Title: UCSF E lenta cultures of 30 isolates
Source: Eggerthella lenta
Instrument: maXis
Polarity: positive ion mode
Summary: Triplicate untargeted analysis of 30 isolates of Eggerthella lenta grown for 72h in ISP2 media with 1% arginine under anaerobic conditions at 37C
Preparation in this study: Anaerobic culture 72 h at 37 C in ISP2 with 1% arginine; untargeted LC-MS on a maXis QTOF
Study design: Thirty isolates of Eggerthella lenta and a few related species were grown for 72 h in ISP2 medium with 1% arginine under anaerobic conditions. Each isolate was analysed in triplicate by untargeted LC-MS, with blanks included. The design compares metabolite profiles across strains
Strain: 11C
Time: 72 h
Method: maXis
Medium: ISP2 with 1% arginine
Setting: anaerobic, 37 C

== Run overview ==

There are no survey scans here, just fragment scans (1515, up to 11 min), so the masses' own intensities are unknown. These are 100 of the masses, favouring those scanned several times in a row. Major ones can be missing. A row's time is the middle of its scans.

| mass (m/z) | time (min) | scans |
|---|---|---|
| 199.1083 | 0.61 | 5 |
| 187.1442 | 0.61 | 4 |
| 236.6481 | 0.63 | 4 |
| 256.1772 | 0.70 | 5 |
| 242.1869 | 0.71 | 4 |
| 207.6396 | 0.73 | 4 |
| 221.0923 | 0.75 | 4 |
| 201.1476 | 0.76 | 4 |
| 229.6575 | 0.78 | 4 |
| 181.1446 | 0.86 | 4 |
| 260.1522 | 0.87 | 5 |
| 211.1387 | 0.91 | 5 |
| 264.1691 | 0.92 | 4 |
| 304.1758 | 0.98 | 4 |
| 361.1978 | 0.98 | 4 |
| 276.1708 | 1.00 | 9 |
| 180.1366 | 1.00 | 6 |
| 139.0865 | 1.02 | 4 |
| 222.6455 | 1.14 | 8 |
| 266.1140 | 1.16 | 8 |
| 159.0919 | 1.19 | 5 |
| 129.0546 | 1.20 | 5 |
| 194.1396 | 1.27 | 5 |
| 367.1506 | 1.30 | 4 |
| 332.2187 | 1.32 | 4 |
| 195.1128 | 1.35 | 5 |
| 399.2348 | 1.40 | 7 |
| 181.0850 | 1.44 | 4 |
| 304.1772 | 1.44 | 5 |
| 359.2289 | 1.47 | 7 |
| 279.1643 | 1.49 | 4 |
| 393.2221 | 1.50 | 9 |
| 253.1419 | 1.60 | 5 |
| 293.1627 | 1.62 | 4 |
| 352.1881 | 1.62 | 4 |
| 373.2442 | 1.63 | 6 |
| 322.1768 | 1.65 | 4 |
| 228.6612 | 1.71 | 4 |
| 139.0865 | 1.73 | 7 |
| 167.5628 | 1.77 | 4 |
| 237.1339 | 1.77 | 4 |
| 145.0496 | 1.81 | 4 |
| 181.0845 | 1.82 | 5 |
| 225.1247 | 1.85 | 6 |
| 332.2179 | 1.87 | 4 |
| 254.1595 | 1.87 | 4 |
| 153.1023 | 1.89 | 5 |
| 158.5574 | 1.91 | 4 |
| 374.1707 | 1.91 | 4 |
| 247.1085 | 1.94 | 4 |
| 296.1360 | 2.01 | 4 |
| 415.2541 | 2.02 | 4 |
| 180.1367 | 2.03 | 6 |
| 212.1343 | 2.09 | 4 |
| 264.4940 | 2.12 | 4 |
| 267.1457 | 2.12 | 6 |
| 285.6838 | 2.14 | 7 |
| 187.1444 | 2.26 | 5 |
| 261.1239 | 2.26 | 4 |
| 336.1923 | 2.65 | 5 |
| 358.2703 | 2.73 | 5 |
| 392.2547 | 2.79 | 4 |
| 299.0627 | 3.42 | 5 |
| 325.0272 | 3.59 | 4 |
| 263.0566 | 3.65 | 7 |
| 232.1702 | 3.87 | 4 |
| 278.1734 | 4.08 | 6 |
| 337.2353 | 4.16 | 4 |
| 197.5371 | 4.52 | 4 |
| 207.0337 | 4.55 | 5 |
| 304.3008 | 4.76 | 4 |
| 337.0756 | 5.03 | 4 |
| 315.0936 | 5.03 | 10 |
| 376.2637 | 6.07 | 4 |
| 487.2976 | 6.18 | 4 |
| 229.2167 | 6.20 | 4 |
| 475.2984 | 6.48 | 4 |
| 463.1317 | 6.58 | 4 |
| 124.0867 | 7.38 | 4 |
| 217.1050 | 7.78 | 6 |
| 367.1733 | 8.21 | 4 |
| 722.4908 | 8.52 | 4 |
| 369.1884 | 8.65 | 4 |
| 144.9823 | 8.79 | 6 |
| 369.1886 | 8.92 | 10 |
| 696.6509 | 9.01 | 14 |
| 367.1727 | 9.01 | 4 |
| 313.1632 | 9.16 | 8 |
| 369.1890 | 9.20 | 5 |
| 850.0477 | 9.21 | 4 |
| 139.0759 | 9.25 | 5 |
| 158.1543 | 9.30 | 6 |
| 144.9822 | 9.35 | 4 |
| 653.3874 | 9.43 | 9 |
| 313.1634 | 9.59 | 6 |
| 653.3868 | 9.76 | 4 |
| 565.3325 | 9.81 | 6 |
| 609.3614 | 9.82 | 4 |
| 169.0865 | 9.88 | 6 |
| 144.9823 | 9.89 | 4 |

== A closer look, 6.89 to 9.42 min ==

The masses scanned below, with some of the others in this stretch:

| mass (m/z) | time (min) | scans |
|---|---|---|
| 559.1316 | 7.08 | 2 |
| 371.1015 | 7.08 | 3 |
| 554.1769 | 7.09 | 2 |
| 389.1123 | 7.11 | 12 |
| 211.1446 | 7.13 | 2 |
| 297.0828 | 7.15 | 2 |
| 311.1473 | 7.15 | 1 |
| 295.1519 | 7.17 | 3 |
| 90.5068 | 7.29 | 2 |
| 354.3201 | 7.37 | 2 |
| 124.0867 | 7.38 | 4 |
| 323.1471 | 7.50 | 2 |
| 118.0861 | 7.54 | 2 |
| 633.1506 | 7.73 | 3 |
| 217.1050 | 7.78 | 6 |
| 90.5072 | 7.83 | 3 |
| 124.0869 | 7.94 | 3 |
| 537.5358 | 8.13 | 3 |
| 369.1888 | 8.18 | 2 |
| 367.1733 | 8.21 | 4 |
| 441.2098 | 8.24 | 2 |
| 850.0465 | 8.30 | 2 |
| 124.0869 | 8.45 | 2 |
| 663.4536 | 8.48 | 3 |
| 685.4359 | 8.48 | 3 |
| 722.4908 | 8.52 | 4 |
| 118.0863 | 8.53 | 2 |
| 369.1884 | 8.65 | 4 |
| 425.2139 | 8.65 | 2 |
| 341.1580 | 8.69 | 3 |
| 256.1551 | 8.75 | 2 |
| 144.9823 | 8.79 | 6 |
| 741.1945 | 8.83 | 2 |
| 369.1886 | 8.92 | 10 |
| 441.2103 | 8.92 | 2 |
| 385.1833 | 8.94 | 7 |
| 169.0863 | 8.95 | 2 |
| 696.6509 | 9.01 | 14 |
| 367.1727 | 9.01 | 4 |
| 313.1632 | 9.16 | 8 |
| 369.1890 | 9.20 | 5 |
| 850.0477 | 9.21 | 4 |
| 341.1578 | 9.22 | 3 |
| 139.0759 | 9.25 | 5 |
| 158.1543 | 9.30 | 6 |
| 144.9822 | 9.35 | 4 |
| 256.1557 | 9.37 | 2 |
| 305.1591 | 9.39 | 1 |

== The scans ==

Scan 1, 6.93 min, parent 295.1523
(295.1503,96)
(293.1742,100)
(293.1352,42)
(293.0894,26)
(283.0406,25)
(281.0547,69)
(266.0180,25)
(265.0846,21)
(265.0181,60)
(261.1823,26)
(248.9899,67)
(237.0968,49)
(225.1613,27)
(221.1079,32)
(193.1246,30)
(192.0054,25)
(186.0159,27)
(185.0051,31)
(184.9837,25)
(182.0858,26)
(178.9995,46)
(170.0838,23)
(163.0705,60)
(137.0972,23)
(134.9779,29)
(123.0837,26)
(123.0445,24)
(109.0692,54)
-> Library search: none. No confident formula. Fragments with one fitting formula: 137.0972 C9H13O+.

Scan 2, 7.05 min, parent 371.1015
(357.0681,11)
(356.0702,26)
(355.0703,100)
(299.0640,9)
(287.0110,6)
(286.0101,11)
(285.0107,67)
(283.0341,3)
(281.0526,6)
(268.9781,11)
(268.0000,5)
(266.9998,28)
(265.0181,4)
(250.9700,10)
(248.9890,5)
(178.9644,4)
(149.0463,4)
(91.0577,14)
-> Reads as siloxane background ion.

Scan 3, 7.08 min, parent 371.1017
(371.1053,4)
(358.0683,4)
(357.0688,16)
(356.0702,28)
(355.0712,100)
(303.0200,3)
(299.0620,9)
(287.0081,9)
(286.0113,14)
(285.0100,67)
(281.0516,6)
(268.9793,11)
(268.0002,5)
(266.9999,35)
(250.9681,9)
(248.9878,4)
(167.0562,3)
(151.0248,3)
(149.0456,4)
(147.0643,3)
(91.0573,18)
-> Reads as siloxane background ion.

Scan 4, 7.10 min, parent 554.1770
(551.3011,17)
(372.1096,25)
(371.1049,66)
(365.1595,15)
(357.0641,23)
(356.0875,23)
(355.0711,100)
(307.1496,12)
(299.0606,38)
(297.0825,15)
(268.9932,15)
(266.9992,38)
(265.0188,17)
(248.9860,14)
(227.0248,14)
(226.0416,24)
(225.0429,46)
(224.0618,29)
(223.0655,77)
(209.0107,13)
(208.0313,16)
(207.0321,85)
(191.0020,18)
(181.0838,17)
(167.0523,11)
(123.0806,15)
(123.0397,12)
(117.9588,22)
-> Reads as siloxane background ion.

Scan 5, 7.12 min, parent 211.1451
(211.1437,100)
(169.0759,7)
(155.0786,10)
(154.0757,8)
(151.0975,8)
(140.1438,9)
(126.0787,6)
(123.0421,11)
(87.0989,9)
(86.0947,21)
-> Ion formula probably C11H19N2O2+. A better scan would help confirm this.

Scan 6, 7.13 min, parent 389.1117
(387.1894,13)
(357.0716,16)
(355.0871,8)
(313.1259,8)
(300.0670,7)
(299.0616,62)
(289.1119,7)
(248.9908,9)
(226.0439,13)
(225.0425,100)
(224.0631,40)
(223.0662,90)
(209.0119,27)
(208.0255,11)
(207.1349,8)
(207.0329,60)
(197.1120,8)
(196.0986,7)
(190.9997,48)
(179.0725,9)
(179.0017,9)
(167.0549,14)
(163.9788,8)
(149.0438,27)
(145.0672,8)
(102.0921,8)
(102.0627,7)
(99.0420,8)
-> Reads as siloxane background ion.

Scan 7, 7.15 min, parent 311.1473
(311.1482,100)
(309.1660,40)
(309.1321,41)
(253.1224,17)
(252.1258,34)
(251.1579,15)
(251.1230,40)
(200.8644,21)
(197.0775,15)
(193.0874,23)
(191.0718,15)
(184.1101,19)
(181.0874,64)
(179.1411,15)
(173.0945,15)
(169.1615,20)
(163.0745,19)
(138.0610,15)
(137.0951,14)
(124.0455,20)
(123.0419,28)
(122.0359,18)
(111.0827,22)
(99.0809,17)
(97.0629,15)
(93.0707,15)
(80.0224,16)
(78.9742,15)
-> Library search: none. No confident formula. Fragments with one fitting formula: 99.0809 C6H11O+, 93.0707 C7H9+.

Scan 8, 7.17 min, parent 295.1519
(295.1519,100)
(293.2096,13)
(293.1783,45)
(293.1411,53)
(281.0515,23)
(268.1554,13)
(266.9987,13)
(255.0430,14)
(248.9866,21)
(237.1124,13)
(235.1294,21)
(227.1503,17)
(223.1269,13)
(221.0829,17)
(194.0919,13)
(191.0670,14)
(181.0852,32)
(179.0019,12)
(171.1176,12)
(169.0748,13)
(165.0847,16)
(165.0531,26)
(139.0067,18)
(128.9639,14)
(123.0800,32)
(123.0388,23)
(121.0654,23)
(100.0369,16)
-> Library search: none. No confident formula. Losses from the precursor: C2H4O2 to 235.1294. Fragments with one fitting formula: 171.1176 C13H15+.

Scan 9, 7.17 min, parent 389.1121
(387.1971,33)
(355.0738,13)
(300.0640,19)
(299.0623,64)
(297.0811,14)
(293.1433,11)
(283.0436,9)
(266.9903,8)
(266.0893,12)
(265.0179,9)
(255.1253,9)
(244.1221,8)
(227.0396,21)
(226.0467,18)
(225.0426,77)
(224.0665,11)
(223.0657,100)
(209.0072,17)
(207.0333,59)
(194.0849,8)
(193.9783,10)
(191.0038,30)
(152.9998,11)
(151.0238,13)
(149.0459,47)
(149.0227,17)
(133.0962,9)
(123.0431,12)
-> Reads as siloxane background ion.

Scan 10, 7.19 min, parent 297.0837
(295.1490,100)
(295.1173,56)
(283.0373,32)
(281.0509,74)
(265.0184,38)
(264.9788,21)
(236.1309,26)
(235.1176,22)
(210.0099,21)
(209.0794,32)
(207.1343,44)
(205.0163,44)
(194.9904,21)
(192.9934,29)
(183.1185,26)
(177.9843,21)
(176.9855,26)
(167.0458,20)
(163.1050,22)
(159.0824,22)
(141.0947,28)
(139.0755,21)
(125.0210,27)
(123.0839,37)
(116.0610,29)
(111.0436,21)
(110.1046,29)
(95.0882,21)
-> Ion formula probably C12H13F3N2NaO2+. A better scan would help confirm this.

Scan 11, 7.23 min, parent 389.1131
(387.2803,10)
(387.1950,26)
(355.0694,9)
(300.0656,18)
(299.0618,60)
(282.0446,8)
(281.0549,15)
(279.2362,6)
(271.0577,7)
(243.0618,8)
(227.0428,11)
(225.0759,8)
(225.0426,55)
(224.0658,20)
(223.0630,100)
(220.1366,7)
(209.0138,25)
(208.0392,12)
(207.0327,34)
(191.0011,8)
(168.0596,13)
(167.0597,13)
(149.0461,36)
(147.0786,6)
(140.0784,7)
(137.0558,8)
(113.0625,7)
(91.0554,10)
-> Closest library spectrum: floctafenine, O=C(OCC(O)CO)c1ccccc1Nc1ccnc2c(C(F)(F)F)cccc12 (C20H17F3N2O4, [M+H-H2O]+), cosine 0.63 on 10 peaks; too weak to name it. No confident formula. Fragments with one fitting formula: 91.0554 C7H7+.

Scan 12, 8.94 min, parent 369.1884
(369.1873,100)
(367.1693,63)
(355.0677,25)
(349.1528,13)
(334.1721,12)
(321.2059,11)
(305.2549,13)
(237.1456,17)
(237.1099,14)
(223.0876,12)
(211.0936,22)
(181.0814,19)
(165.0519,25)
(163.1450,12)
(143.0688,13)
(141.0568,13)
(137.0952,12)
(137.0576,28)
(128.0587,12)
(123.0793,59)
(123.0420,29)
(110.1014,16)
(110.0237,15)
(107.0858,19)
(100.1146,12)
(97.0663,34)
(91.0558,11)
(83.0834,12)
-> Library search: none. No confident formula. Losses from the precursor: C5H8O4 to 237.1456. Fragments with one fitting formula: 110.0237 C5H4NO2+, 107.0858 C8H11+.

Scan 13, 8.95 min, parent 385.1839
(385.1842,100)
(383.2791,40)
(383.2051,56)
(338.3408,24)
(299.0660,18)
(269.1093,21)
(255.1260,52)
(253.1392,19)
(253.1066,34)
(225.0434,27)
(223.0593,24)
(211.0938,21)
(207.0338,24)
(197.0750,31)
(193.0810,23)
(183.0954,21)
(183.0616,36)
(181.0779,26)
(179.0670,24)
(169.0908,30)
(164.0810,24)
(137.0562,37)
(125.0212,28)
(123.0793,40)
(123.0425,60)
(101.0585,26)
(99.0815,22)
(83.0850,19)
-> Ion formula probably C19H29O8+. A better scan would help confirm this. Some main peaks are unassigned, so the spectrum may be mixed.

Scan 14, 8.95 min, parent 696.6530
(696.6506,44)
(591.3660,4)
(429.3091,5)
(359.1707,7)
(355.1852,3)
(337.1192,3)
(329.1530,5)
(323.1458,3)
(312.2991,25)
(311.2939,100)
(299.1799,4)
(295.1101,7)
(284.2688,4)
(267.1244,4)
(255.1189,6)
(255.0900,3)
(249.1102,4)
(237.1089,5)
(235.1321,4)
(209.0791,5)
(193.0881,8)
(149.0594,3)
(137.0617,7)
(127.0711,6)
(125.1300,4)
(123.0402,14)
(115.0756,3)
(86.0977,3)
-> Ion formula probably C43H86NO5+.
Annotated peaks:
  235.1321 C14H19O3+
  311.2939 C20H39O2+
  696.6506 precursor

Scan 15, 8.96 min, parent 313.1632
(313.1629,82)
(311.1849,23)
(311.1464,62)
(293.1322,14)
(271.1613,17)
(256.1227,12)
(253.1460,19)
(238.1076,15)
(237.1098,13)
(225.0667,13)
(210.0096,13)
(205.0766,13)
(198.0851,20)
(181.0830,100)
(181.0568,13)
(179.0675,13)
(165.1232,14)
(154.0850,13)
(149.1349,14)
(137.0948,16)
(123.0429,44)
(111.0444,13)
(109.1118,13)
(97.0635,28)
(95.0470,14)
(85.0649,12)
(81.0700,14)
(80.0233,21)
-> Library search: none. No confident formula. Fragments with one fitting formula: 165.1232 C6H17N2O3+, 81.0700 C6H9+.

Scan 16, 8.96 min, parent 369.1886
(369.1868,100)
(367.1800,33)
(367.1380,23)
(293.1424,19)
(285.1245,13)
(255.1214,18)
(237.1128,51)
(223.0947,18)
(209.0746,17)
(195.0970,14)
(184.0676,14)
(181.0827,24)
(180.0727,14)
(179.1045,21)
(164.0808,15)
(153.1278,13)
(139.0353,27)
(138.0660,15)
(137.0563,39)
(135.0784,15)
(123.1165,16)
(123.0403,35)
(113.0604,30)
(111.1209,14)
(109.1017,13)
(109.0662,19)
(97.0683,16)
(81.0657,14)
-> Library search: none. No confident formula. Fragments with one fitting formula: 138.0660 C6H8N3O+, 123.1165 C9H15+, 113.0604 C6H9O2+, 109.1017 C8H13+.

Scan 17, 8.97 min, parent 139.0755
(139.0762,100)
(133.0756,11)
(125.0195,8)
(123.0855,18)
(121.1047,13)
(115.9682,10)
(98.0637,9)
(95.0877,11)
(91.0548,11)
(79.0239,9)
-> Ion formula probably C8H11O2+.

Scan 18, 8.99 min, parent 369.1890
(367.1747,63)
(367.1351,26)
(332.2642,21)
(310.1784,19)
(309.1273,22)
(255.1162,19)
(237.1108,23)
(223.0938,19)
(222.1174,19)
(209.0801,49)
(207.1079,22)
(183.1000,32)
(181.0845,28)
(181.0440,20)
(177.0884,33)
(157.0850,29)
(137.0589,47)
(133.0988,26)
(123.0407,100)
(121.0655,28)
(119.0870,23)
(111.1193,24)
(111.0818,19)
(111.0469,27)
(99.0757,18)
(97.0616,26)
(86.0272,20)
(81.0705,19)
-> Ion formula probably C19H29O7+. This spectrum alone may not be enough to confirm it. Some main peaks are unassigned, so the spectrum may be mixed.

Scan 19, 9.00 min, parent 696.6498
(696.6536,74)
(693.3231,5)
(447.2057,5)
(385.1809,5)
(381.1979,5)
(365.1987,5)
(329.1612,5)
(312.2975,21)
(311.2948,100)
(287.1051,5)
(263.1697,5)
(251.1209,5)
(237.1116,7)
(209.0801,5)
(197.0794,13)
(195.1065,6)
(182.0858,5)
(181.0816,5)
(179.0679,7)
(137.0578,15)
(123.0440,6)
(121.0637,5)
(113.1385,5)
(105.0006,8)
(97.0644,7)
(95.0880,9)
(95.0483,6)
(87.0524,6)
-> Ion formula probably C43H86NO5+.
Annotated peaks:
  95.0483 C6H7O+
  97.0644 C6H9O+
  123.0440 C7H7O2+
  311.2948 C20H39O2+
  696.6536 precursor

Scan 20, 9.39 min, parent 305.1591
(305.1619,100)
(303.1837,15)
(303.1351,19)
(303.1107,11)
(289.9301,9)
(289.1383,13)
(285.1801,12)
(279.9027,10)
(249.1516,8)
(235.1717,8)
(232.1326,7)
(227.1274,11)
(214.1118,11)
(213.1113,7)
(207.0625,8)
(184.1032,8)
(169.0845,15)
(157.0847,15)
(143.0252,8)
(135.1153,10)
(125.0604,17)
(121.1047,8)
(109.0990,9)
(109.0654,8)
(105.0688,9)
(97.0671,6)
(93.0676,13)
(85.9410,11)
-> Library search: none. No confident formula. Fragments with one fitting formula: 125.0604 C7H9O2+, 109.0654 C7H9O+.

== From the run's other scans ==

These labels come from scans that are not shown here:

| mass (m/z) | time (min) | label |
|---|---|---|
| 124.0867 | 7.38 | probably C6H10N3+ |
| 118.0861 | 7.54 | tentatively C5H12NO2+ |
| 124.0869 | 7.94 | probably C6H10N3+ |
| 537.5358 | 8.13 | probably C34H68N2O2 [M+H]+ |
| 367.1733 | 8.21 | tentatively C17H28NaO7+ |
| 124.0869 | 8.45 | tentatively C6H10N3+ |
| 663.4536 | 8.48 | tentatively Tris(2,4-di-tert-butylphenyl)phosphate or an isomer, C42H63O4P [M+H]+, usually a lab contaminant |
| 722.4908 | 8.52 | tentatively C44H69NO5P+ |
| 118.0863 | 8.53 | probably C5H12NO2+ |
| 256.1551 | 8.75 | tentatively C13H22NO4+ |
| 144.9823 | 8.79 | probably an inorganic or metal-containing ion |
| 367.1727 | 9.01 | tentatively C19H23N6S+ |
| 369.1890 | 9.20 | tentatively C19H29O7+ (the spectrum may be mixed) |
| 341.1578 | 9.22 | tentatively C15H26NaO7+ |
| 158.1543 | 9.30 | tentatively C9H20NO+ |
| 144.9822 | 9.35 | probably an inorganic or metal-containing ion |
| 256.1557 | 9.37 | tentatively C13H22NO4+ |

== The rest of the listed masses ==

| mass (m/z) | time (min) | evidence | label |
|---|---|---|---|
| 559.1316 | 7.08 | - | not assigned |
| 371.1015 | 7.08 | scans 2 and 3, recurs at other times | probably a siloxane background ion (perhaps background, or a peak's tail) |
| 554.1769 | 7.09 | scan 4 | probably a siloxane background ion |
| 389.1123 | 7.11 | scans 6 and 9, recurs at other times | probably a siloxane background ion (perhaps background, or a peak's tail) |
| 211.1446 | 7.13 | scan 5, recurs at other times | tentatively C11H19N2O2+ (perhaps background, or a peak's tail) |
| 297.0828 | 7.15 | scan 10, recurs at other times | tentatively C12H13F3N2NaO2+ (perhaps background, or a peak's tail) |
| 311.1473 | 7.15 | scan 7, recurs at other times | not assigned (perhaps background, or a peak's tail) |
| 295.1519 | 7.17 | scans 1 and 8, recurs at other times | not assigned (perhaps background, or a peak's tail) |
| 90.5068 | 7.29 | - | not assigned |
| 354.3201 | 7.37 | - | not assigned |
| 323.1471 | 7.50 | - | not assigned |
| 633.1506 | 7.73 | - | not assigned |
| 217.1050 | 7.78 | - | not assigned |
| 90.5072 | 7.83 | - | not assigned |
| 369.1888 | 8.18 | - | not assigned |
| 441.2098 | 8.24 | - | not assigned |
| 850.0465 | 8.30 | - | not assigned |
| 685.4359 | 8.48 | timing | probably [M+Na]+ of the molecule that gives 663.4536 (tentatively Tris(2,4-di-tert-butylphenyl)phosphate or an isomer), usually a lab contaminant |
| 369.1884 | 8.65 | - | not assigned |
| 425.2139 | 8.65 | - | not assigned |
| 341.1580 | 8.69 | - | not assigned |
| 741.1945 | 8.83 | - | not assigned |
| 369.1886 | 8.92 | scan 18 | tentatively C19H29O7+ (the spectrum may be mixed) |
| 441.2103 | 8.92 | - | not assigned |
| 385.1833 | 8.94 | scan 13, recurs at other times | tentatively C19H29O8+ (the spectrum may be mixed) (perhaps background, or a peak's tail) |
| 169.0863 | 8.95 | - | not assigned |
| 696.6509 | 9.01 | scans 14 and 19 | tentatively C43H86NO5+ |
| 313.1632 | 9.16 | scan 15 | not assigned |
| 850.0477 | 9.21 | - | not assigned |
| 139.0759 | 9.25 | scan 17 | tentatively C8H11O2+ |
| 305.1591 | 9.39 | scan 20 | not assigned |

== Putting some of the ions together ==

- At 8.48 min, 2 masses probably come from one molecule, tentatively Tris(2,4-di-tert-butylphenyl)phosphate or an isomer (C42H63O4P), usually a lab contaminant: 663.4536 [M+H]+ and 685.4359 [M+Na]+.